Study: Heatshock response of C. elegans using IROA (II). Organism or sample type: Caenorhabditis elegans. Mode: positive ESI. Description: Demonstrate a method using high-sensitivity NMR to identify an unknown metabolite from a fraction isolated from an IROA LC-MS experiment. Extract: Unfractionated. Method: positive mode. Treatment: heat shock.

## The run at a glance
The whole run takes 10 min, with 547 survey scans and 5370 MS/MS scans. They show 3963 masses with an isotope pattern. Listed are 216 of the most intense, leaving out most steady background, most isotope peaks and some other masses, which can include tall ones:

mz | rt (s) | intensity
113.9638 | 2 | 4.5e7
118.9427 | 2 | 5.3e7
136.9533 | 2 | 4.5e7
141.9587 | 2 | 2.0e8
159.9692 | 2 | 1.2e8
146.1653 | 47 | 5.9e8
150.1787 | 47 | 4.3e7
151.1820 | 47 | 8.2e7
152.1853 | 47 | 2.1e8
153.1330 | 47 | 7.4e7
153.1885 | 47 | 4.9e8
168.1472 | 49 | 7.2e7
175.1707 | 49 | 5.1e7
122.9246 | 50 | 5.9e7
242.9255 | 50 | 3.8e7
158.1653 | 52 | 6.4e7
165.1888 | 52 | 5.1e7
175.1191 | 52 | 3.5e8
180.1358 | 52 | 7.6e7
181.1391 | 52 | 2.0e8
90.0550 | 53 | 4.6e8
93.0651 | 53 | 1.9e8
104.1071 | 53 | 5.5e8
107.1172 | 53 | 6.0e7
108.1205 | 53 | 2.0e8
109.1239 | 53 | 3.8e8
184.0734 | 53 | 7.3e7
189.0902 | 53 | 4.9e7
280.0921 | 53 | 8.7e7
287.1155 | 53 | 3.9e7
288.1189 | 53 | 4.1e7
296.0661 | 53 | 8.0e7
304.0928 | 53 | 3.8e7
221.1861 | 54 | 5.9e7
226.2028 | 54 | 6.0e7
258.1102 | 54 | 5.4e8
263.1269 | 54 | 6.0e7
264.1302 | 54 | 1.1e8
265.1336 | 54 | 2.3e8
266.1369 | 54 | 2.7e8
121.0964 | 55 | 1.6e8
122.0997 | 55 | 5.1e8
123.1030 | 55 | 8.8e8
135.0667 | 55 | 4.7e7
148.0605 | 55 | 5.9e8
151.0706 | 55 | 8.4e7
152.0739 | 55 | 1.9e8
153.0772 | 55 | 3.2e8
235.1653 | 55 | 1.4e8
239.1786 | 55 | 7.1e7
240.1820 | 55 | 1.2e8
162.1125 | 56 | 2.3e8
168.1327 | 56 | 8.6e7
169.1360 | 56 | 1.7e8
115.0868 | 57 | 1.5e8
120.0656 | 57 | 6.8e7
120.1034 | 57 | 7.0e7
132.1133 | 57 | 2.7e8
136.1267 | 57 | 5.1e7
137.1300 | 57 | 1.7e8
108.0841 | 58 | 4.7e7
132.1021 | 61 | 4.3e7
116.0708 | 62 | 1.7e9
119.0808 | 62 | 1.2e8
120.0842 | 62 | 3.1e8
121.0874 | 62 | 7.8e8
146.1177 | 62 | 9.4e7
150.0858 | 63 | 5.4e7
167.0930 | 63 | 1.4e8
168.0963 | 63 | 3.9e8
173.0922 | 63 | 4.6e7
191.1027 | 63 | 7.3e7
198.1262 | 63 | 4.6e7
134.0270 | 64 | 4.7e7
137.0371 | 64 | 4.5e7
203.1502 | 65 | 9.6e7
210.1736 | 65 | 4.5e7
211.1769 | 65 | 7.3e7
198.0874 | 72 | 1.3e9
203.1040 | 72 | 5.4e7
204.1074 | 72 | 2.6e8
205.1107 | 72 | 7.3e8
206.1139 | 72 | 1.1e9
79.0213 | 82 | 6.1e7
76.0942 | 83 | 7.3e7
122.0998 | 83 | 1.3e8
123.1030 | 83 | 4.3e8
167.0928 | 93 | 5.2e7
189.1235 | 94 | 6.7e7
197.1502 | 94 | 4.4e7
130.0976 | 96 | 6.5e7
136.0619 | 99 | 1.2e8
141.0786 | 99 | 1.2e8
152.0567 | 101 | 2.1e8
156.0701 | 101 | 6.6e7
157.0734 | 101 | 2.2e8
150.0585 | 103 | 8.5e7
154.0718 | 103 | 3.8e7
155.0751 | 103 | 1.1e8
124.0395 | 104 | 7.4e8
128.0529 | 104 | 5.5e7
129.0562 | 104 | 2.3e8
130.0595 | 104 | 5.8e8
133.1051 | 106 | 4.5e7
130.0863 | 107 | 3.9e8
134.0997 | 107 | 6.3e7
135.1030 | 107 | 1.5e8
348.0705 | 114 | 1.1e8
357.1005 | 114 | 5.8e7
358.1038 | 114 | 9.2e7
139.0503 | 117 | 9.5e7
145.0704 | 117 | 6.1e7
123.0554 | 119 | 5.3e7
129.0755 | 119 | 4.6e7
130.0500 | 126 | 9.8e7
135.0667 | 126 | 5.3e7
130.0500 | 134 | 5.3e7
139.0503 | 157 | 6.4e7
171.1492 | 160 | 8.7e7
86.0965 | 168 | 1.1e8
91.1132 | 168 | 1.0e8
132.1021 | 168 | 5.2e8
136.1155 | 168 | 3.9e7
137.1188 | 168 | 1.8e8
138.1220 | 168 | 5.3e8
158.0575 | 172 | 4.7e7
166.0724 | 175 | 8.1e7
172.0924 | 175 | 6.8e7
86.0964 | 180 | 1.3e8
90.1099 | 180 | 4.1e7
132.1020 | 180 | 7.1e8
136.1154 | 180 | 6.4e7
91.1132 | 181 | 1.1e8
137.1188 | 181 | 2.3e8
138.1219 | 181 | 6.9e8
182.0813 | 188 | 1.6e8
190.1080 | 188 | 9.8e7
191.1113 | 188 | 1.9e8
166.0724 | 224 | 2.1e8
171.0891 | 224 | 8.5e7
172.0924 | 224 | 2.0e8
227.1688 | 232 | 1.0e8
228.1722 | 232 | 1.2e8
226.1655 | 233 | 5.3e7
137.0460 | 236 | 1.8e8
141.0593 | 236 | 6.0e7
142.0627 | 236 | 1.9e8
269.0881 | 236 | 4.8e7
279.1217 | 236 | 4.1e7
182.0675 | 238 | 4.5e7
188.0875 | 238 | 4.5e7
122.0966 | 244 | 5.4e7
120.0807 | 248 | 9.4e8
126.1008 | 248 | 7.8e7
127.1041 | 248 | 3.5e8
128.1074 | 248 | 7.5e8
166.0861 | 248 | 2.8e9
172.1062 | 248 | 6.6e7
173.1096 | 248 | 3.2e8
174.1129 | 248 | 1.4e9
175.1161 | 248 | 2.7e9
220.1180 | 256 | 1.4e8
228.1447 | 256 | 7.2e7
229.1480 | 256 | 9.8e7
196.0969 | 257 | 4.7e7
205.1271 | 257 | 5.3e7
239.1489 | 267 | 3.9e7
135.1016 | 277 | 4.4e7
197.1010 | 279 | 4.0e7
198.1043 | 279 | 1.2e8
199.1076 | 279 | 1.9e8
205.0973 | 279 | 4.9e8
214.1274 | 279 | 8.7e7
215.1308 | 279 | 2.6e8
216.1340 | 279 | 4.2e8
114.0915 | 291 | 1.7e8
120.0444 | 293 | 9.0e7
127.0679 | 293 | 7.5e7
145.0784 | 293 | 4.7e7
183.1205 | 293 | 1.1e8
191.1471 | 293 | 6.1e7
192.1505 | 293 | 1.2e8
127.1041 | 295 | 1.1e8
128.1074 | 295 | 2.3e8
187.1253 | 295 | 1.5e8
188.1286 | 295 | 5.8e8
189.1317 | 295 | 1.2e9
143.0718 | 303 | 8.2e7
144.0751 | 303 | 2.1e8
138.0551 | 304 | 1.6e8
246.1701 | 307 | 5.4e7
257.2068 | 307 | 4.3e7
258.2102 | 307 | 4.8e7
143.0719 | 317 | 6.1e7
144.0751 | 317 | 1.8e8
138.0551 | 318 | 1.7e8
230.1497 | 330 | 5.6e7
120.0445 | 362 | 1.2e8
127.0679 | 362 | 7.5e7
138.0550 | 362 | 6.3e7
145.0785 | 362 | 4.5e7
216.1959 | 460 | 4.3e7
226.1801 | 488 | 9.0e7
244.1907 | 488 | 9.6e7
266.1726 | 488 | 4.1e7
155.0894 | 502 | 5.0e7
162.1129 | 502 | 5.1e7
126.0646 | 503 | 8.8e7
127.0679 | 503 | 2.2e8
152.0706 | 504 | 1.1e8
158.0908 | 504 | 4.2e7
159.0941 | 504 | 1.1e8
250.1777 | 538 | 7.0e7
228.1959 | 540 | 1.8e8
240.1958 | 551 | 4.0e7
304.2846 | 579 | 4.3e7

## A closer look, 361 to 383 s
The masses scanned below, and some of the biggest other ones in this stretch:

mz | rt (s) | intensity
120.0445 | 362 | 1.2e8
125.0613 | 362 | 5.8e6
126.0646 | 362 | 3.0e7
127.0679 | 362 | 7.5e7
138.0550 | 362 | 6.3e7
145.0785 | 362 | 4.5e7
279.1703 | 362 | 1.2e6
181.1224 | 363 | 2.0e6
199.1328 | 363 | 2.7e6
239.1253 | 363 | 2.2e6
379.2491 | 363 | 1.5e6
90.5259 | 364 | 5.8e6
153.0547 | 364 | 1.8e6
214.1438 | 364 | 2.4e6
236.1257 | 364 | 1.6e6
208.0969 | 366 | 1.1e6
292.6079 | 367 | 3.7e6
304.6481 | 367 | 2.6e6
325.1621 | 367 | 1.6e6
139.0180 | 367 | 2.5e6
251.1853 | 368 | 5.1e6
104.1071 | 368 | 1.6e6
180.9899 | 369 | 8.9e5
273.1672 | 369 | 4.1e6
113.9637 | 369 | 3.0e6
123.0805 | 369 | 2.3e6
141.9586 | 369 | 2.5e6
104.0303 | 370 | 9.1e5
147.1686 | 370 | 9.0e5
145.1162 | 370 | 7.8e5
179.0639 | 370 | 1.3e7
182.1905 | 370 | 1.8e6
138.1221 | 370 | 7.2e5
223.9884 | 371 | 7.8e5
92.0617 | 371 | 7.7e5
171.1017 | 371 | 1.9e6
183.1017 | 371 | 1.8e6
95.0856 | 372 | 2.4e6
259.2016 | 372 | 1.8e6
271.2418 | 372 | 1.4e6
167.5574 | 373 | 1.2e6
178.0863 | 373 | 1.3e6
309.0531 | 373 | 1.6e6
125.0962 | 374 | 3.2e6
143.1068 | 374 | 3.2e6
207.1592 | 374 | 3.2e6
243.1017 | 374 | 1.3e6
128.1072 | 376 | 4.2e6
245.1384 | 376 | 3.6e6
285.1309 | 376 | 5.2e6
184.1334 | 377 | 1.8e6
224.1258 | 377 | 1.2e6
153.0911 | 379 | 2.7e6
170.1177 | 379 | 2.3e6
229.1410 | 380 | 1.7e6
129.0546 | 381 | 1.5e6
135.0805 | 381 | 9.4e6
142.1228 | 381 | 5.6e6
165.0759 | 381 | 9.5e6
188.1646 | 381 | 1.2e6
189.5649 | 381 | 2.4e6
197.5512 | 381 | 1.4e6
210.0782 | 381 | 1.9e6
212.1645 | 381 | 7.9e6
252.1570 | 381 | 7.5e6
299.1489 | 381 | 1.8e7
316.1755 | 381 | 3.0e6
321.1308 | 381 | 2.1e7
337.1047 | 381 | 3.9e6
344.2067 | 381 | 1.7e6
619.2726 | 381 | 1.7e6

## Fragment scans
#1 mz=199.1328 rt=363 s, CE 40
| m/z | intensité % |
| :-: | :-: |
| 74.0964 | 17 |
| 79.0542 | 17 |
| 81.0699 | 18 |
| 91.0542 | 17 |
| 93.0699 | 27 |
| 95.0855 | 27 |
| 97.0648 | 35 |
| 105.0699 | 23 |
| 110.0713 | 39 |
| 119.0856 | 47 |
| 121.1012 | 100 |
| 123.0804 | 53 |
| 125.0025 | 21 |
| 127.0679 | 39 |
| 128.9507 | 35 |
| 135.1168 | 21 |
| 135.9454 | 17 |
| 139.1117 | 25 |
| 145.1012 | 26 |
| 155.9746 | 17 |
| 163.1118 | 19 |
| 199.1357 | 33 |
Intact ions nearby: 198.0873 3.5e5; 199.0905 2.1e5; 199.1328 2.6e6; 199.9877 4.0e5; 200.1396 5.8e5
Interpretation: The ion is C11H19O3+.
Peak formulas, by exact mass: m/z 163.1118 C11H15O+ (loss of 2 H2O); m/z 145.1012 C11H13+ (loss of 3 H2O); m/z 139.1117 C9H15O+ (loss of C2H4O2); m/z 135.1168 C10H15+ (loss of CH2O2 + H2O); m/z 123.0804 C8H11O+ (loss of C3H8O2); m/z 121.1012 C9H13+ (loss of C2H6O3); m/z 119.0856 C9H11+; m/z 105.0699 C8H9+; m/z 97.0648 C6H9O+; m/z 95.0855 C7H11+; m/z 93.0699 C7H9+; m/z 91.0542 C7H7+; m/z 81.0699 C6H9+; m/z 79.0542 C6H7+

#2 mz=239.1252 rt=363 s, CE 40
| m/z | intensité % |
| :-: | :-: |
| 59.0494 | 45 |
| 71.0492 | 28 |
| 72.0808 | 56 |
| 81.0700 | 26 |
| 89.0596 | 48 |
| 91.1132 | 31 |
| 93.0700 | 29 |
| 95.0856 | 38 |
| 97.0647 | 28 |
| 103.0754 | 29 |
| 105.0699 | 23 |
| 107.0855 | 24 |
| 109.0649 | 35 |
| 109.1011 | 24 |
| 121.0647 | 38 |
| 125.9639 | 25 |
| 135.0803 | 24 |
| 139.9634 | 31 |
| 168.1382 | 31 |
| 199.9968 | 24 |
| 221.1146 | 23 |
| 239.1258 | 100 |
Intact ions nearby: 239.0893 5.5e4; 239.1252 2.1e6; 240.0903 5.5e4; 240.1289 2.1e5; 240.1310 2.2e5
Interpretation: Tentative composition C11H20NaO4+. The call may need more than this one scan.
Peak formulas, by exact mass: m/z 239.1258 precursor; m/z 221.1146 C11H18NaO3+ (loss of H2O); m/z 135.0803 C9H11O+; m/z 121.0647 C8H9O+; m/z 109.1011 C8H13+; m/z 109.0649 C7H9O+; m/z 107.0855 C8H11+; m/z 105.0699 C8H9+; m/z 103.0754 C5H11O2+; m/z 97.0647 C6H9O+; m/z 95.0856 C7H11+; m/z 93.0700 C7H9+; m/z 89.0596 C4H9O2+; m/z 81.0700 C6H9+; m/z 71.0492 C4H7O+; m/z 59.0494 C3H7O+

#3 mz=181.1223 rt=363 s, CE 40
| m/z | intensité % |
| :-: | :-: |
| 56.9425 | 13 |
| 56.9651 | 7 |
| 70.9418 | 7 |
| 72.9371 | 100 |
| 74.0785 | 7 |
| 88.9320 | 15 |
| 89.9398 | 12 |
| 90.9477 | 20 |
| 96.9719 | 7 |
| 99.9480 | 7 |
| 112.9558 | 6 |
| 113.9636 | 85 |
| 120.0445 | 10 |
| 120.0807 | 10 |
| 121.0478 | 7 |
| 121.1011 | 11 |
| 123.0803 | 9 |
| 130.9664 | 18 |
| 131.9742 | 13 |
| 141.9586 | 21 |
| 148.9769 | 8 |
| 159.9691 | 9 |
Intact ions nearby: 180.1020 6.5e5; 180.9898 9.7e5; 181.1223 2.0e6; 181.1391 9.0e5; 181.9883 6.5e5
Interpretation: Likely inorganic or metal-containing ion. The spectrum may be mixed.

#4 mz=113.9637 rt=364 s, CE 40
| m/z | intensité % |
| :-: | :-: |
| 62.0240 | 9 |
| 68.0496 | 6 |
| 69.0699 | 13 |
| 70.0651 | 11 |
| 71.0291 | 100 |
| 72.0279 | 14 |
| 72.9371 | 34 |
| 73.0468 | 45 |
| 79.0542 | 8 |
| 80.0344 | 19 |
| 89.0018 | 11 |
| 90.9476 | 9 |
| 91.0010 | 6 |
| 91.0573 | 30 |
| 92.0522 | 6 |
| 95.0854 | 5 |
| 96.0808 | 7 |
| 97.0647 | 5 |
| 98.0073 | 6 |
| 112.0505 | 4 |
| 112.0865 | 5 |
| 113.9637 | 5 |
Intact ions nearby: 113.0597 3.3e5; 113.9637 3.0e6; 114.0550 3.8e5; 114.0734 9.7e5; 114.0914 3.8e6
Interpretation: Not annotated. The spectrum may be mixed.

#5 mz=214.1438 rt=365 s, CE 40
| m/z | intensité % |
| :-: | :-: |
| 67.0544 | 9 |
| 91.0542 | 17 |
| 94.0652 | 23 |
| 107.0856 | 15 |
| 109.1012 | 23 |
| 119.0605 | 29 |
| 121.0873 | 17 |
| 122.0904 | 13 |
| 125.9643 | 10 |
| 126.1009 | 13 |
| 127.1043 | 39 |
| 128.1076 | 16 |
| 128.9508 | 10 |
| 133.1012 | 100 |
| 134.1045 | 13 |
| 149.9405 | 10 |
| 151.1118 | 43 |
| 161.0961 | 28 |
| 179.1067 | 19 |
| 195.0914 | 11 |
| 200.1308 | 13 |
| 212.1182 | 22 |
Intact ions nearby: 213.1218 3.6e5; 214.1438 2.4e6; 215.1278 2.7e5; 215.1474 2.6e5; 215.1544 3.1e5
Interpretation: The ion is C11H20NO3+.
Peak formulas, by exact mass: m/z 179.1067 C11H15O2+ (loss of H2O + NH3); m/z 161.0961 C11H13O+ (loss of 2 H2O + NH3); m/z 151.1118 C10H15O+ (loss of CH5NO2); m/z 133.1012 C10H13+; m/z 109.1012 C8H13+; m/z 107.0856 C8H11+; m/z 94.0652 C6H8N+; m/z 91.0542 C7H7+; m/z 67.0544 C5H7+
Ranked candidates for C11H16O3 [M+NH4]+: Loliolide, CC1(C)CC(O)CC2(C)OC(=O)C=C12 (25%); not listed (75%)

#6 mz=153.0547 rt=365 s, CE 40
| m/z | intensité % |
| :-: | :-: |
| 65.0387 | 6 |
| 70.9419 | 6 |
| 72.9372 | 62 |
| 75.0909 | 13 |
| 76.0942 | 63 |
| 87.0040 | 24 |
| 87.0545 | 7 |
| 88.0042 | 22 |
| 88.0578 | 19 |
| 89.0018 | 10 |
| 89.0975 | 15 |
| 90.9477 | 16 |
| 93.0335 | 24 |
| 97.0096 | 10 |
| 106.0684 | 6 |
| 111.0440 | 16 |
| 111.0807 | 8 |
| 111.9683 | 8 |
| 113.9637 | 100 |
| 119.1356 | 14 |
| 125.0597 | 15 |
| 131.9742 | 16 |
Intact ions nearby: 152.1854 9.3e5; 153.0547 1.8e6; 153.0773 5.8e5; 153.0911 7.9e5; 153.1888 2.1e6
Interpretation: Tentative composition C8H9O3+. Some main peaks are unassigned, so the spectrum may be mixed. The spectrum may be mixed.

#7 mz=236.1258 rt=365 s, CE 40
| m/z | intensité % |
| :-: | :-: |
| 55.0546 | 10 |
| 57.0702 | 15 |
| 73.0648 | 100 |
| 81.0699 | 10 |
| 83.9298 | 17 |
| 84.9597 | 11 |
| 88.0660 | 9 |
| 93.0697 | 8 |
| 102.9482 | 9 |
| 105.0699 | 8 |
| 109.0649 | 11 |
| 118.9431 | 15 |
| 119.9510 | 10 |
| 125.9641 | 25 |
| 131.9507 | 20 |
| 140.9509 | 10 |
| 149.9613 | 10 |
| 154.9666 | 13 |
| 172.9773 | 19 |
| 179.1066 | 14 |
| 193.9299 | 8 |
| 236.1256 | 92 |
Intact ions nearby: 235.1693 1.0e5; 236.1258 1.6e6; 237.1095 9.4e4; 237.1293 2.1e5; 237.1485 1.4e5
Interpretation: The ion is C11H19NNaO3+. This ion alone may not settle the call.
Peak formulas, by exact mass: m/z 236.1256 precursor; m/z 179.1066 C11H15O2+; m/z 109.0649 C7H9O+; m/z 105.0699 C8H9+; m/z 93.0697 C7H9+; m/z 81.0699 C6H9+; m/z 73.0648 C4H9O+; m/z 57.0702 C4H9+; m/z 55.0546 C4H7+

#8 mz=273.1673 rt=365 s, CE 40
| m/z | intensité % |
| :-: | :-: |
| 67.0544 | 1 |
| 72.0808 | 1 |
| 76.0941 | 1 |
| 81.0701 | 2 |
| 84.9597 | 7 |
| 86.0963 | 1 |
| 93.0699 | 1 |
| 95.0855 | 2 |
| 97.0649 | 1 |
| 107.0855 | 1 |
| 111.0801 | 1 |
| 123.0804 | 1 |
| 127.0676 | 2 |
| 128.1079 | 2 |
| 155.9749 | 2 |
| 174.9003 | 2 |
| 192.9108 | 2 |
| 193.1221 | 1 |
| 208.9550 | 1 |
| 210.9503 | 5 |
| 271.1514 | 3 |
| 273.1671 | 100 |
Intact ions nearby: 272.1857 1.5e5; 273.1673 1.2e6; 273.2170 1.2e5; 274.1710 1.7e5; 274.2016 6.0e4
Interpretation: By mass alone: 107.0855 C8H11+, 95.0855 C7H11+, 93.0699 C7H9+, 86.0963 C5H12N+, 81.0701 C6H9+, 72.0808 C4H10N+, 67.0544 C5H7+. Possible markers: 86.0963 (leucine or isoleucine immonium).

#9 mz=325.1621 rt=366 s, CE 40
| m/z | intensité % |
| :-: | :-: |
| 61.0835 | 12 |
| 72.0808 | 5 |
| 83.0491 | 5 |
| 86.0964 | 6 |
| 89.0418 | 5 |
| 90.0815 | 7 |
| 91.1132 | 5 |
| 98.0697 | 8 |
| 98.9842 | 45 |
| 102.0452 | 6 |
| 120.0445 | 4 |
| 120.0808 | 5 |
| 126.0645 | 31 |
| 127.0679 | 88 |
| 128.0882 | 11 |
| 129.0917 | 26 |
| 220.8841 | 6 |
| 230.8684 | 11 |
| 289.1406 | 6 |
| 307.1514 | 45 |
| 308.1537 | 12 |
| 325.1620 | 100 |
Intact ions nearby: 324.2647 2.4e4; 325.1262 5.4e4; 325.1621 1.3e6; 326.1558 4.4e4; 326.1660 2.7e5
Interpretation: Neutral losses: H2O to 307.1514. By mass alone: 120.0808 C8H10N+, 86.0964 C5H12N+, 83.0491 C5H7O+, 72.0808 C4H10N+.

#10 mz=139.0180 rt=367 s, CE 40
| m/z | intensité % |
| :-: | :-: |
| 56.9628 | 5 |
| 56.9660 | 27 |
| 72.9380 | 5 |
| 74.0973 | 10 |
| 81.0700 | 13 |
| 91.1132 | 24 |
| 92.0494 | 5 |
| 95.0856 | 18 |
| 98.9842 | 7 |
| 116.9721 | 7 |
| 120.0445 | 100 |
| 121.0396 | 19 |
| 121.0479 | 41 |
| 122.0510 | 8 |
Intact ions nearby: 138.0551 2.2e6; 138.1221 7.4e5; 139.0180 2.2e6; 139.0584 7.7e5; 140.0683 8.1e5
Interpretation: Unknown. The spectrum may be mixed.

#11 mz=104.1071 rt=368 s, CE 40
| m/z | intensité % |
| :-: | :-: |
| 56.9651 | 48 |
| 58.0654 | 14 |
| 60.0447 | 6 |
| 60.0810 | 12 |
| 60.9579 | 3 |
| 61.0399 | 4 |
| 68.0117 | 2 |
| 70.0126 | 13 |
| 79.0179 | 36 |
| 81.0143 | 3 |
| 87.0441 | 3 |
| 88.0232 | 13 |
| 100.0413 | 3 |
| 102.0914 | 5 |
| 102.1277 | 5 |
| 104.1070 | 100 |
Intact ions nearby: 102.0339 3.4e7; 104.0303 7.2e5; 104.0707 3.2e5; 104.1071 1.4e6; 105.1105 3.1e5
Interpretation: Neutral losses: C2H6O to 58.0654. By mass alone: 102.0914 C5H12NO+, 60.0810 C3H10N+, 60.0447 C2H6NO+, 58.0654 C3H8N+.

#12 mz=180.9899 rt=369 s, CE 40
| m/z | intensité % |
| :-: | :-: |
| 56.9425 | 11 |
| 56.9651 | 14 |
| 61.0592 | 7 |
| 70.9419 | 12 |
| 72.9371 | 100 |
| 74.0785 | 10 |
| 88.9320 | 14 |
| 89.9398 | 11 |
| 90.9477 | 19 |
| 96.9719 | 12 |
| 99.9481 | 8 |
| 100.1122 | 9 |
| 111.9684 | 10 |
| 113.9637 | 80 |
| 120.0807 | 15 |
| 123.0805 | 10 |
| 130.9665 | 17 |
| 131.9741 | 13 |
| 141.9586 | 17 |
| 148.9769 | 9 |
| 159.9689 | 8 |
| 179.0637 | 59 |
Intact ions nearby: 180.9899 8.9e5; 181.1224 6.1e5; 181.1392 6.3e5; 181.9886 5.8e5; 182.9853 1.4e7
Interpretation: Likely inorganic or metal-containing ion. The spectrum may be mixed.

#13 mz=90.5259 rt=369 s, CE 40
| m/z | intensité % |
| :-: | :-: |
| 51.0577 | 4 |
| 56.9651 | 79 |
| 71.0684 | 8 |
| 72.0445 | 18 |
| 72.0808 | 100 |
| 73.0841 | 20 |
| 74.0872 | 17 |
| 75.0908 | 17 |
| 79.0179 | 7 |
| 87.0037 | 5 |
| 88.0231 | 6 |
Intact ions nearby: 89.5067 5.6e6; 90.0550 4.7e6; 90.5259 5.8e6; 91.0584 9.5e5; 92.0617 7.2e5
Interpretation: Unassigned. The spectrum may be mixed.

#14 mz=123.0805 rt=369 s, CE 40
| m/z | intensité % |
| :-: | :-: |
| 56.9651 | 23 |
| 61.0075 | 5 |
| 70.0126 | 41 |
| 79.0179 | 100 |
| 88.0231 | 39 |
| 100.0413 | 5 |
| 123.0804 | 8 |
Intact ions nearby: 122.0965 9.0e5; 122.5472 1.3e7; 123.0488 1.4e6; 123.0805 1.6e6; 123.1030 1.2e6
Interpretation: Likely formula C8H10O ([M+H]+, ion C8H11O+). Some main peaks are unassigned, so the spectrum may be mixed. The spectrum may be mixed.

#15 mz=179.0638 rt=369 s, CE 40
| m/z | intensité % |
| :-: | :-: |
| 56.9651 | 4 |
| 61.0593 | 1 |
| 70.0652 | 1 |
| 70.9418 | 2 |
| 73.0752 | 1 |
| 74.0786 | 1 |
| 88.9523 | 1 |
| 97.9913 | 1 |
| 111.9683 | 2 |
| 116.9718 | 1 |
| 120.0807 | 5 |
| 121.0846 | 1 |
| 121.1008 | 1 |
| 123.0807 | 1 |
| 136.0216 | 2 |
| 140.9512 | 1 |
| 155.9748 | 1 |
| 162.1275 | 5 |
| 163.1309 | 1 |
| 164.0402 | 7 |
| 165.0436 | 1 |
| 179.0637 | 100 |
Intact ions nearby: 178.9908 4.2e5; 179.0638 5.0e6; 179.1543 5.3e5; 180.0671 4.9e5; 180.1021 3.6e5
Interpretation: Tentative composition C9H11N2S+. The call may need more than this one scan.

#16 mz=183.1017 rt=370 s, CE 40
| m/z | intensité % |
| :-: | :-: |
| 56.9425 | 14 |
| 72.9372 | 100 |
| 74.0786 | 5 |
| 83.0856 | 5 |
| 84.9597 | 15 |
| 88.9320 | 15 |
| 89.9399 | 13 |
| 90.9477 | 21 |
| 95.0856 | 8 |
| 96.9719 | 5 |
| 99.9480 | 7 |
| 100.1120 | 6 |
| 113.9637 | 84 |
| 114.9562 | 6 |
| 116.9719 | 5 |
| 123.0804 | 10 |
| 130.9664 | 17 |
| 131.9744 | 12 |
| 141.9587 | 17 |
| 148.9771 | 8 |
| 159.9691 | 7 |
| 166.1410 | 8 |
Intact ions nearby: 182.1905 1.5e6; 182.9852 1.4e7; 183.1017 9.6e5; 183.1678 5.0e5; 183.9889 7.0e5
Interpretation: Tentative composition C10H15O3+. The call may need more than this one scan. Some main peaks are unassigned, so the spectrum may be mixed. The spectrum may be mixed.

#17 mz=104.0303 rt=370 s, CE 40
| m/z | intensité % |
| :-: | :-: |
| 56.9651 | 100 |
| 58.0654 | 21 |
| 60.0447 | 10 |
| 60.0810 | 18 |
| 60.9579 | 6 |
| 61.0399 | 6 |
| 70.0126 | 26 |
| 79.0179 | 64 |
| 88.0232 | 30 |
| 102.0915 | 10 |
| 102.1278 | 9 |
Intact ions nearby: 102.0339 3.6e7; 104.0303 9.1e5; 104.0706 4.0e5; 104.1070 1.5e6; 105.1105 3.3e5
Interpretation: Not annotated. The spectrum may be mixed.

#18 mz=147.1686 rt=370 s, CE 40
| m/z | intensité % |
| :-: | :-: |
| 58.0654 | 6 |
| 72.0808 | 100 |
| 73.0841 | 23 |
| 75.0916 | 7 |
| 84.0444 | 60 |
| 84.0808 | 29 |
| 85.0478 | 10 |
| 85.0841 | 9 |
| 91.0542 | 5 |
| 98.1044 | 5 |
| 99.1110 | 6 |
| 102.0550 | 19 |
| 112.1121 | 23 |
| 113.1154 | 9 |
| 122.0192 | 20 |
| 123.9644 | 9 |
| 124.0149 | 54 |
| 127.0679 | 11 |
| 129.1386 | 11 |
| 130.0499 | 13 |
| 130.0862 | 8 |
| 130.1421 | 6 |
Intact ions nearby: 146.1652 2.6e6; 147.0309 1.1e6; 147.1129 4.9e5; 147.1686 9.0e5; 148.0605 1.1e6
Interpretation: The ion is C7H20N3+. The selected precursor is its M+1 isotope peak. The spectrum may be mixed.

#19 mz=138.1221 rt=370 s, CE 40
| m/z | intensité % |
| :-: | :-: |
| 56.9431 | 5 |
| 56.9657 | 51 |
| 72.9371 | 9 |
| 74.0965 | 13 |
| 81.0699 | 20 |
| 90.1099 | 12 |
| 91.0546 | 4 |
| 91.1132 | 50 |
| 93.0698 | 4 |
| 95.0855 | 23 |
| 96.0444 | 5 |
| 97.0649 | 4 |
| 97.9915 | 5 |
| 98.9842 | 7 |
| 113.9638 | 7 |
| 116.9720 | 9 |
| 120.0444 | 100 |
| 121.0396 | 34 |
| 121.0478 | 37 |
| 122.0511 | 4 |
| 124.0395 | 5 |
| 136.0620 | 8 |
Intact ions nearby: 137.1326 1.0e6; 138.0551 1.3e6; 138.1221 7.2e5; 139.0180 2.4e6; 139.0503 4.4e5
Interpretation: Unknown. The spectrum may be mixed.

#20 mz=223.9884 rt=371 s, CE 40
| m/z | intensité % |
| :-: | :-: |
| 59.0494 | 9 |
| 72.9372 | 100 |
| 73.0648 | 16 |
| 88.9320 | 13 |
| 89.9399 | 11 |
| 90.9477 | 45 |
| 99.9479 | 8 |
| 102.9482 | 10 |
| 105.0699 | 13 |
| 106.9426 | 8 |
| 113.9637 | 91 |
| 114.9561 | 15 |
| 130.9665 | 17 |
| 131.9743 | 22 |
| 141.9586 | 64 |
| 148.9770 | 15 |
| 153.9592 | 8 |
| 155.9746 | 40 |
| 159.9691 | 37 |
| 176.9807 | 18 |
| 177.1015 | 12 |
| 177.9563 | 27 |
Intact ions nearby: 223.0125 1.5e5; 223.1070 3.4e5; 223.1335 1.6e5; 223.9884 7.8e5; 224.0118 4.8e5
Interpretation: Likely inorganic or metal-containing ion.

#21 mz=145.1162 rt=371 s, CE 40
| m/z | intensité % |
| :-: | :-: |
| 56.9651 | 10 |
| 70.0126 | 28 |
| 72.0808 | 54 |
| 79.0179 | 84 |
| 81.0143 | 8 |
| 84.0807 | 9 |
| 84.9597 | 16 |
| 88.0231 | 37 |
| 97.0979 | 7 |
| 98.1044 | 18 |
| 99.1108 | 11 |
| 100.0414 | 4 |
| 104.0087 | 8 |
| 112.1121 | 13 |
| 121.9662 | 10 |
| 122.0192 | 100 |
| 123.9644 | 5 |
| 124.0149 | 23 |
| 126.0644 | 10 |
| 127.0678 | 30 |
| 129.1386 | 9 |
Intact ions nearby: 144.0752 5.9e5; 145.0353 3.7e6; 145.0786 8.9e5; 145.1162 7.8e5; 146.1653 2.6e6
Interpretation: Unknown. The spectrum may be mixed.

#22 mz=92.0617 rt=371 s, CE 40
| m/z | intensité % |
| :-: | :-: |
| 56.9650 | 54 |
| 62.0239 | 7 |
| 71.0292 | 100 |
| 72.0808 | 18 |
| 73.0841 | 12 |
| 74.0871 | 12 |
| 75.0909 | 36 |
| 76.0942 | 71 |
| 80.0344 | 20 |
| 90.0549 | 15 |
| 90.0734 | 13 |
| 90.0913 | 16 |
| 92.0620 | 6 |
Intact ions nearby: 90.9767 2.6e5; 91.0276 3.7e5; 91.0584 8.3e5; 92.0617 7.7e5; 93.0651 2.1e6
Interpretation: Tentative composition C3H8NO2+. The selected precursor is its M+2 isotope peak.

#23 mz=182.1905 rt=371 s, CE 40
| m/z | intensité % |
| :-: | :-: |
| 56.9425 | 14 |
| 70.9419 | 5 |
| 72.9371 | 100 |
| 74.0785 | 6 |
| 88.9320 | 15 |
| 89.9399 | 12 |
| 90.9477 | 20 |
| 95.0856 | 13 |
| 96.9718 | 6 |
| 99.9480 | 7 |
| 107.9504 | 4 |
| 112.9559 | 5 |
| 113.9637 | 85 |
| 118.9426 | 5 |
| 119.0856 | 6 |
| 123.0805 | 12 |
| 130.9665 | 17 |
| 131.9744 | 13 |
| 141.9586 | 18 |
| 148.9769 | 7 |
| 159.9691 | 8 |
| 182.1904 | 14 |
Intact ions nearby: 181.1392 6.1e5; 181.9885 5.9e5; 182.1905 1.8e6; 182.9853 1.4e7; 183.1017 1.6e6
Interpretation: Tentative composition C12H24N+. Some main peaks are unassigned, so the spectrum may be mixed. The spectrum may be mixed.

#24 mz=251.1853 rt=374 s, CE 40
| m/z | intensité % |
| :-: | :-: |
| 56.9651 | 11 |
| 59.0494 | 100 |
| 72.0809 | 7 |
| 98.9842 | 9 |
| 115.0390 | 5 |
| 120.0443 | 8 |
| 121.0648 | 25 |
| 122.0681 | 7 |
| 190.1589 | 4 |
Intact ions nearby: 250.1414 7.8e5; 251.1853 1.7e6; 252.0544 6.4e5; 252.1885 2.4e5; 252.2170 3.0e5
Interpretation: Tentative composition C12H27O5+.
Peak formulas, by exact mass: m/z 121.0648 C8H9O+; m/z 115.0390 C5H7O3+; m/z 59.0494 C3H7O+
Ranked candidates for C12H26O5 [M+H]+: Tetrapropylene glycol, CC(O)COC(C)COC(C)COC(C)CO (38%); not listed (62%)

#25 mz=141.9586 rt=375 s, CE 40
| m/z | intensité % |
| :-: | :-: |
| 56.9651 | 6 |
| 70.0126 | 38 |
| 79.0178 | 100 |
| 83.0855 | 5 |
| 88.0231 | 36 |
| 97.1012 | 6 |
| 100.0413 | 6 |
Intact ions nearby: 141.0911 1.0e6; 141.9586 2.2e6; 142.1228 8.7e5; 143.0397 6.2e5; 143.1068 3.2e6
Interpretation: No confident match or formula.

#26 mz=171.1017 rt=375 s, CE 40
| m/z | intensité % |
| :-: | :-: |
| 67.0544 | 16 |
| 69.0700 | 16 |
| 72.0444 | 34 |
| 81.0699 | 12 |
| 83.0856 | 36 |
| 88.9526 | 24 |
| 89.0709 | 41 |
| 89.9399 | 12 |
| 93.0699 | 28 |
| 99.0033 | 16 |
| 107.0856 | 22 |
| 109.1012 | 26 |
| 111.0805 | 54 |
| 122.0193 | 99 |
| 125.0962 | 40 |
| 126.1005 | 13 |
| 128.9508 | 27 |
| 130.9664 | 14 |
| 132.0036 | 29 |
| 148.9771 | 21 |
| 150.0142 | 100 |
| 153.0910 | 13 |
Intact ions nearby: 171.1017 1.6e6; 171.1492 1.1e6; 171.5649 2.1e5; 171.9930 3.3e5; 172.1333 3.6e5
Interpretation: Likely formula C9H14O3 ([M+H]+, ion C9H15O3+). Some main peaks are unassigned, so the spectrum may be mixed. The spectrum may be mixed.

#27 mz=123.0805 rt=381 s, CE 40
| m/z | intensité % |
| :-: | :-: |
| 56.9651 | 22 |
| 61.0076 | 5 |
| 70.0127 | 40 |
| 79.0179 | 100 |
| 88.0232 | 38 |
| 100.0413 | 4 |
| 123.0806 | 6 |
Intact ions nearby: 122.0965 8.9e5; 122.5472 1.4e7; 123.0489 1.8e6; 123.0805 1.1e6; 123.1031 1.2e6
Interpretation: Likely formula C8H10O ([M+H]+, ion C8H11O+).
Peak formulas, by exact mass: m/z 123.0806 precursor; m/z 79.0179 C5H3O+ (loss of C3H8)

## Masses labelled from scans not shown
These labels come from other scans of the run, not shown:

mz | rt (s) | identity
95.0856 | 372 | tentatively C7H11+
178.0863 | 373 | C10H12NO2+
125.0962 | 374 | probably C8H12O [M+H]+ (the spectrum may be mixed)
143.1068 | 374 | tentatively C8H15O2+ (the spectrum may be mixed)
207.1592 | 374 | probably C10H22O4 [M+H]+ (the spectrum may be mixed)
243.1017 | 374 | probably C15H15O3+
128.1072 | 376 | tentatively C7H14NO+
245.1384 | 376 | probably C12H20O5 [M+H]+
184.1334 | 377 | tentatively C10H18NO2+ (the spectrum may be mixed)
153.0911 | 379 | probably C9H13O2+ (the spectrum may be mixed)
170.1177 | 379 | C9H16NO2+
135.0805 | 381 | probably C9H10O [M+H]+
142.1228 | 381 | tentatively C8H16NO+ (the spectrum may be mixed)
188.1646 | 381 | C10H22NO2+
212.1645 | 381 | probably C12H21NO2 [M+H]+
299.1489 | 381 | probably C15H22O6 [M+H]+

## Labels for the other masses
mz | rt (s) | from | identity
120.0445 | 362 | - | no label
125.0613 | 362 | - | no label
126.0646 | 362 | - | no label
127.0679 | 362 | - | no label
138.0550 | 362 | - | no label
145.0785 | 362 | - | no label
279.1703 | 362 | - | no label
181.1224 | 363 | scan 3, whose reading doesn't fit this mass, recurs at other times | no label (perhaps background, or a peak's tail)
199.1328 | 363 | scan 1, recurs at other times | C11H19O3+ (perhaps background, or a peak's tail)
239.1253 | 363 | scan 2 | tentatively C11H20NaO4+
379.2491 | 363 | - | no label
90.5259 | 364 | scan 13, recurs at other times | no label (perhaps background, or a peak's tail)
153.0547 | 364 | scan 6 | tentatively C8H9O3+ (the spectrum may be mixed)
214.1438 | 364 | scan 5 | C11H20NO3+
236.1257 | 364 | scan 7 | probably C11H19NNaO3+
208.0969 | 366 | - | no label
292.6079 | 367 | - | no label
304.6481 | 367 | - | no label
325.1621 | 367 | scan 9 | no label
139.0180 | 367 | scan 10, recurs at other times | no label (perhaps background, or a peak's tail)
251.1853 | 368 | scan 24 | tentatively C12H27O5+
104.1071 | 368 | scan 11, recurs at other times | no label (perhaps background, or a peak's tail)
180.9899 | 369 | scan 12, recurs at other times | probably an inorganic or metal-containing ion (perhaps background, or a peak's tail)
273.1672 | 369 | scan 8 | no label
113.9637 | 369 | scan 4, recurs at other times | no label (perhaps background, or a peak's tail)
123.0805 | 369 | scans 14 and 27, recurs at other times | probably C8H10O [M+H]+ (the spectrum may be mixed) (perhaps background, or a peak's tail)
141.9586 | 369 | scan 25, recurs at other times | no label (perhaps background, or a peak's tail)
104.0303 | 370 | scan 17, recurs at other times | no label (perhaps background, or a peak's tail)
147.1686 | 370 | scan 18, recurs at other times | perhaps an isotope peak of C7H20N3+ (perhaps background, or a peak's tail)
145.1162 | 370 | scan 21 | no label
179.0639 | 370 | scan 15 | tentatively C9H11N2S+
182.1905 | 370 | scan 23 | tentatively C12H24N+ (the spectrum may be mixed)
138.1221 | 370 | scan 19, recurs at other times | no label (perhaps background, or a peak's tail)
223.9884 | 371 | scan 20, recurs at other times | probably an inorganic or metal-containing ion (perhaps background, or a peak's tail)
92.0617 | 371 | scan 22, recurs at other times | perhaps an isotope peak of C3H8NO2+ (perhaps background, or a peak's tail)
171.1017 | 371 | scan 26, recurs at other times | probably C9H14O3 [M+H]+ (the spectrum may be mixed) (perhaps background, or a peak's tail)
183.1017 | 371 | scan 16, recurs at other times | tentatively C10H15O3+ (the spectrum may be mixed) (perhaps background, or a peak's tail)
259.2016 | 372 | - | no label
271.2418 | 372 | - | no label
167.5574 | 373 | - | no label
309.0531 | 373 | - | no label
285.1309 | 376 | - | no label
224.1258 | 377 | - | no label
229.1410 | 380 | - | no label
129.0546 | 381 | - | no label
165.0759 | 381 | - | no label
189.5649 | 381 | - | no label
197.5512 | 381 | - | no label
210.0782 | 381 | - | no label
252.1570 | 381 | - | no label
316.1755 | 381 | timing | probably [M+NH4]+ of the molecule that gives 299.1489 (C15H22O6)
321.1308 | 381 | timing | probably [M+Na]+ of the molecule that gives 299.1489 (C15H22O6)
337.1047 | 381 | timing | probably [M+K]+ of the molecule that gives 299.1489 (C15H22O6)
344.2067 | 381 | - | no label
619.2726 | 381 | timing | probably [2M+Na]+ of the molecule that gives 299.1489 (C15H22O6)

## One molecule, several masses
- At 381 s, 5 masses probably come from one molecule, C15H22O6: 299.1489 [M+H]+, 321.1308 [M+Na]+, 316.1755 [M+NH4]+, 337.1047 [M+K]+ and 619.2726 [2M+Na]+.